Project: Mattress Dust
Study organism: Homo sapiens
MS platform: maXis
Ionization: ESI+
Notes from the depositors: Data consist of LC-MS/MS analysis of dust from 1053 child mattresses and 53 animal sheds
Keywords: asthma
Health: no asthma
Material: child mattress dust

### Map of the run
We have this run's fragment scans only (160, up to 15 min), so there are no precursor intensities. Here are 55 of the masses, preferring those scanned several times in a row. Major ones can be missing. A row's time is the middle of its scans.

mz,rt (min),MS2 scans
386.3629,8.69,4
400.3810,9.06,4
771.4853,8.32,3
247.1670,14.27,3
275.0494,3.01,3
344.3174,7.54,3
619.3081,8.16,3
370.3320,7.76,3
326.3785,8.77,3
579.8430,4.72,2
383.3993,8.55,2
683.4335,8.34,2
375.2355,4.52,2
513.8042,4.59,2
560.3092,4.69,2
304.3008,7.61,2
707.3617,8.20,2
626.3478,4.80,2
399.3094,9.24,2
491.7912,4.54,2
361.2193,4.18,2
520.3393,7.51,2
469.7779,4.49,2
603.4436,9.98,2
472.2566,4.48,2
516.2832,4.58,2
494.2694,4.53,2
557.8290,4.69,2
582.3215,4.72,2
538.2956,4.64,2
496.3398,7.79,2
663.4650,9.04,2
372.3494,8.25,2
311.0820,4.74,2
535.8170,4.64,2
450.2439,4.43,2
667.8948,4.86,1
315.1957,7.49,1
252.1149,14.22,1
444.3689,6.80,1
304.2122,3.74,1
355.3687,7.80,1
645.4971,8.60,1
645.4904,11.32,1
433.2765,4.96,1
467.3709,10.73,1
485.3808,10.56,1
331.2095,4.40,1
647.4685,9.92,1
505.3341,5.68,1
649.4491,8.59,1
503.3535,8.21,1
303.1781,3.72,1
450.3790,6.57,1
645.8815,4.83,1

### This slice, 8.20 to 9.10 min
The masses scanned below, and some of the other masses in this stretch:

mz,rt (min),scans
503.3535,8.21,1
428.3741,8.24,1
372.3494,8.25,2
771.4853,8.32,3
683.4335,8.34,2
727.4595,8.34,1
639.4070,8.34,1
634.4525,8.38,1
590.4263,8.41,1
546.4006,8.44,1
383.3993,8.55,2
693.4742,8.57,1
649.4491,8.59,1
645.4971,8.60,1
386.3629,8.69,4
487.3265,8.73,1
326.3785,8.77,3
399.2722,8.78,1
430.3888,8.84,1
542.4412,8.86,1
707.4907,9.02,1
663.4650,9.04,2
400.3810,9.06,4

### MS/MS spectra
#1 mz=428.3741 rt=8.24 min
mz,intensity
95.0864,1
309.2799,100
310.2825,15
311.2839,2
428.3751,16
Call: Tentatively CCCCCCCCC=CCCCCCCCC(=O)OCC[N+](C)(CCO)CCO or a related isomer (C25H50NO4, [M]+).
Annotated peaks:
- 309.2799: C20H37O2+
- 428.3751: C25H50NO4+ precursor

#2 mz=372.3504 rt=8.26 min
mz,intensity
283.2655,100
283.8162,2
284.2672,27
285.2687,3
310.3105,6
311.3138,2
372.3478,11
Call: Tentatively 2-hexadecanoyloxyethyl-(2-hydroxyethyl)-dimethylazanium, CCCCCCCCCCCCCCCC(=O)OCC[N+](C)(C)CCO or a related isomer (C22H46NO3, [M]+). Class: Organonitrogen compounds.
Annotated peaks:
- 283.2655: C18H35O2+ loss of C4H11NO
- 310.3105: C20H40NO+ loss of C2H6O2
- 372.3478: C22H46NO3+ precursor

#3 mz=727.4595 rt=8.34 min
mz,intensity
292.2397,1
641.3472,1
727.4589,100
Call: [M+Na]+ of C37H68O12; best candidate, uncertain: CCCCCCCCCc1ccc(OCCOCCOCCOCCOCCOCCOCCOCCOCCOCCOCCO)cc1. This ion alone may not settle the call.
Annotated peaks:
- 641.3472: C31H54NaO12+ loss of C6H14
- 727.4589: C37H68NaO12+ precursor

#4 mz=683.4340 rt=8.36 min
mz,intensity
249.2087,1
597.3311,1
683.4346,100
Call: Likely Dereplicator Identification - 26-deoxylaidlomycin, CCC(=O)OC(C(C)C(=O)O)C(C)C1OC2(CCC(C)(C3CCC(C)(C4OC(C5OC(C)(O)C(C)CC5C)CC4C)O3)O2)CC(O)C1C (C37H62O11, [M+H]+). A better scan would help confirm this.
Annotated peaks:
- 249.2087: C13H29O4+
- 597.3311: C31H49O11+ loss of C6H14
- 683.4346: C37H63O11+ precursor
Structure candidates for C37H62O11 [M+H]+, most likely first:
- Dereplicator Identification - 26-deoxylaidlomycin, CCC(=O)OC(C(C)C(=O)O)C(C)C1OC2(CCC(C)(C3CCC(C)(C4OC(C5OC(C)(O)C(C)CC5C)CC4C)O3)O2)CC(O)C1C (75%)
- not listed (25%)

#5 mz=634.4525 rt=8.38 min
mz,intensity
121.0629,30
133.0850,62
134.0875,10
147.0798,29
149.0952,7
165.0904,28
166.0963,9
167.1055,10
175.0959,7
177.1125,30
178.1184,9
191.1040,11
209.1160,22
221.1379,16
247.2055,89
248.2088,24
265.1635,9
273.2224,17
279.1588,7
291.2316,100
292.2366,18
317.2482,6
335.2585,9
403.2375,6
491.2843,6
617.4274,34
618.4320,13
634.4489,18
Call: [M+NH4]+ of C33H60O10; best candidate, uncertain: Nonoxynol-9, CCCCCCCCCc1ccc(OCCOCCOCCOCCOCCOCCOCCOCCOCCO)cc1. Class: Phenol ethers.
Annotated peaks:
- 121.0629: C8H9O+
- 133.0850: C6H13O3+
- 147.0798: C10H11O+
- 149.0952: C10H13O+
- 165.0904: C10H13O2+
- 167.1055: C10H15O2+
- 175.0959: C8H15O4+
- 177.1125: C8H17O4+
- 209.1160: C12H17O3+
- 221.1379: C10H21O5+
- 247.2055: C17H27O+
- 265.1635: C12H25O6+
- 273.2224: C19H29O+
- 279.1588: C16H23O4+
- 291.2316: C19H31O2+
- 317.2482: C21H33O2+
- 335.2585: C21H35O3+
- 491.2843: C24H43O10+
- 617.4274: C33H61O10+ loss of NH3
- 634.4489: C33H64NO10+ precursor
Structure candidates for C33H60O10 [M+NH4]+, most likely first:
- Nonoxynol-9, CCCCCCCCCc1ccc(OCCOCCOCCOCCOCCOCCOCCOCCOCCO)cc1 (53%)
- CCC(C)CCC(CC)c1ccc(OCCOCCOCCOCCOCCOCCOCCOCCOCCO)cc1 (7%)
- CCC(C)CC(C)(CC)c1ccc(OCCOCCOCCOCCOCCOCCOCCOCCOCCO)cc1 (6%)
- CCCCCCC(C)(C)c1ccc(OCCOCCOCCOCCOCCOCCOCCOCCOCCO)cc1 (5%)
- not listed (29%)

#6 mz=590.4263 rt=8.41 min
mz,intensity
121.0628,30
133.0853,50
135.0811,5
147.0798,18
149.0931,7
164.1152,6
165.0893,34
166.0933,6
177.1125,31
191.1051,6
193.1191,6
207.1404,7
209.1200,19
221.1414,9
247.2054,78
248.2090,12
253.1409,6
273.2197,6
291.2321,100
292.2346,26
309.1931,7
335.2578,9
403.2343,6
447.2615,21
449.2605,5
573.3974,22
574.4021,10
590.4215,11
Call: Tentatively CCCCCCCCCc1ccc(OCCOCCOCCOCCOCCOCCOCCOCCO)cc1 or a related isomer (C31H56O9, [M+NH4]+). Class: Benzene and substituted derivatives.
Annotated peaks:
- 121.0628: C8H9O+
- 135.0811: C9H11O+
- 147.0798: C10H11O+
- 165.0893: C10H13O2+
- 191.1051: C12H15O2+
- 247.2054: C17H27O+
- 253.1409: C14H21O4+
- 273.2197: C19H29O+
- 291.2321: C19H31O2+
- 403.2343: C20H35O8+
- 447.2615: C22H39O9+
- 573.3974: C31H57O9+ loss of NH3
- 590.4215: C31H60NO9+ precursor
Structure candidates for C31H56O9 [M+NH4]+, most likely first:
- CCCCCCC(C)(C)c1ccc(OCCOCCOCCOCCOCCOCCOCCOCCO)cc1 (19%)
- CCCCCCCCCc1ccc(OCCOCCOCCOCCOCCOCCOCCOCCO)cc1 (19%)
- not listed (62%)

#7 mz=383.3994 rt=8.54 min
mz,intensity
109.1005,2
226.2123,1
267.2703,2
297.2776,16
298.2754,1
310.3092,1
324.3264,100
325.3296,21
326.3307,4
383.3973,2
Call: Tentatively trimethyl-[3-(octadecanoylamino)propyl]azanium, CCCCCCCCCCCCCCCCCC(=O)NCCC[N+](C)(C)C or a related isomer (C24H51N2O, [M]+). Class: Fatty Acyls.
Annotated peaks:
- 324.3264: C21H42NO+ loss of C3H9N
- 383.3973: C24H51N2O+ precursor
Structure candidates for C24H51N2O [M]+, most likely first:
- trimethyl-[3-(octadecanoylamino)propyl]azanium, CCCCCCCCCCCCCCCCCC(=O)NCCC[N+](C)(C)C (42%)
- trimethyl-[2-[methyl(octadecanoyl)amino]ethyl]azanium, CCCCCCCCCCCCCCCCCC(=O)N(C)CC[N+](C)(C)C (4%)
- not listed (54%)

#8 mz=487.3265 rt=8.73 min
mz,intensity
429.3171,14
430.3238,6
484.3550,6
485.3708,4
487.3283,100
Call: [M+Na]+ of C24H48O8; probably 3,6,9,12,15,18-Hexaoxatriacontanoic acid, CCCCCCCCCCCCOCCOCCOCCOCCOCCOCC(=O)O or a near isomer. A better scan would help confirm this.

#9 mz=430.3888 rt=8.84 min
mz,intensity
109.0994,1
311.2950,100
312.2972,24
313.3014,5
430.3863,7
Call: Tentatively bis(2-hydroxyethyl)-methyl-(2-octadecanoyloxyethyl)azanium, CCCCCCCCCCCCCCCCCC(=O)OCC[N+](C)(CCO)CCO or a related isomer (C25H52NO4, [M]+).
Annotated peaks:
- 311.2950: C20H39O2+
- 430.3863: C25H52NO4+ precursor

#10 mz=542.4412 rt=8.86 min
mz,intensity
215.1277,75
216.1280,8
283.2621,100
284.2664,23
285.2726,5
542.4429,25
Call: Best ion formula, uncertain: C31H60NO6+.
Annotated peaks:
- 215.1277: C11H19O4+
- 283.2621: C18H35O2+
- 542.4429: C31H60NO6+ precursor
Structure candidates for C31H60NO6 [M]+, most likely first:
- CCCCCCCCCCCCCCCC(=O)OCC[N+](C)(C)CCOC(=O)CCCCCCCC(=O)O (in silico) (15%)
- not listed (85%)

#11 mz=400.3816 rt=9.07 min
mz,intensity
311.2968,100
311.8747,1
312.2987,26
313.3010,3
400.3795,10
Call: Tentatively 2-hydroxyethyl-dimethyl-(2-octadecanoyloxyethyl)azanium, CCCCCCCCCCCCCCCCCC(=O)OCC[N+](C)(C)CCO or a related isomer (C24H50NO3, [M]+).
Annotated peaks:
- 311.2968: C20H39O2+ loss of C4H11NO
- 400.3795: C24H50NO3+ precursor

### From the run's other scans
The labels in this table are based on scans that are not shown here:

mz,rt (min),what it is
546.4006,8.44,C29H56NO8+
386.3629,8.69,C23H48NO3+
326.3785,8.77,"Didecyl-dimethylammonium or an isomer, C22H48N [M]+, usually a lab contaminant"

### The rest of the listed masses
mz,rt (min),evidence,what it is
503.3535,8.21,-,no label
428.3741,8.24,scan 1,"tentatively CCCCCCCCC=CCCCCCCCC(=O)OCC[N+](C)(CCO)CCO or an isomer, C25H50NO4 [M]+, usually a lab contaminant"
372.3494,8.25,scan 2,"tentatively 2-hexadecanoyloxyethyl-(2-hydroxyethyl)-dimethylazanium or an isomer, C22H46NO3 [M]+"
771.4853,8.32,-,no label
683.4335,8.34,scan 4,"likely Dereplicator Identification - 26-deoxylaidlomycin, C37H62O11 [M+H]+"
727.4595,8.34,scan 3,"tentatively CCCCCCCCCc1ccc(OCCOCCOCCOCCOCCOCCOCCOCCOCCOCCOCCO)cc1, C37H68O12 [M+Na]+, usually a lab contaminant"
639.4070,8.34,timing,"probably [M+Na]+ of the molecule that gives 634.4525 (tentatively Nonoxynol-9), usually a lab contaminant"
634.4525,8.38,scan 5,"tentatively Nonoxynol-9, C33H60O10 [M+NH4]+, usually a lab contaminant"
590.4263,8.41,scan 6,"tentatively CCCCCCCCCc1ccc(OCCOCCOCCOCCOCCOCCOCCOCCO)cc1 or an isomer, C31H56O9 [M+NH4]+, usually a lab contaminant"
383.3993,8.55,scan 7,"tentatively trimethyl-[3-(octadecanoylamino)propyl]azanium or an isomer, C24H51N2O [M]+"
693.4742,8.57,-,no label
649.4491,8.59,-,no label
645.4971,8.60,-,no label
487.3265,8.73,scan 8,"likely 3,6,9,12,15,18-Hexaoxatriacontanoic acid or an isomer, C24H48O8 [M+Na]+, usually a lab contaminant"
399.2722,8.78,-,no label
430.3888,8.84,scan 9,"tentatively bis(2-hydroxyethyl)-methyl-(2-octadecanoyloxyethyl)azanium or an isomer, C25H52NO4 [M]+, usually a lab contaminant"
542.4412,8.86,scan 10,tentatively C31H60NO6+
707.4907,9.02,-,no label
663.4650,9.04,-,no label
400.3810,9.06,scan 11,"tentatively 2-hydroxyethyl-dimethyl-(2-octadecanoyloxyethyl)azanium or an isomer, C24H50NO3 [M]+, usually a lab contaminant"

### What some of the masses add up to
- At 8.38 min, 2 masses probably come from one molecule, tentatively Nonoxynol-9 (C33H60O10), usually a lab contaminant: 634.4525 [M+NH4]+ and 639.4070 [M+Na]+.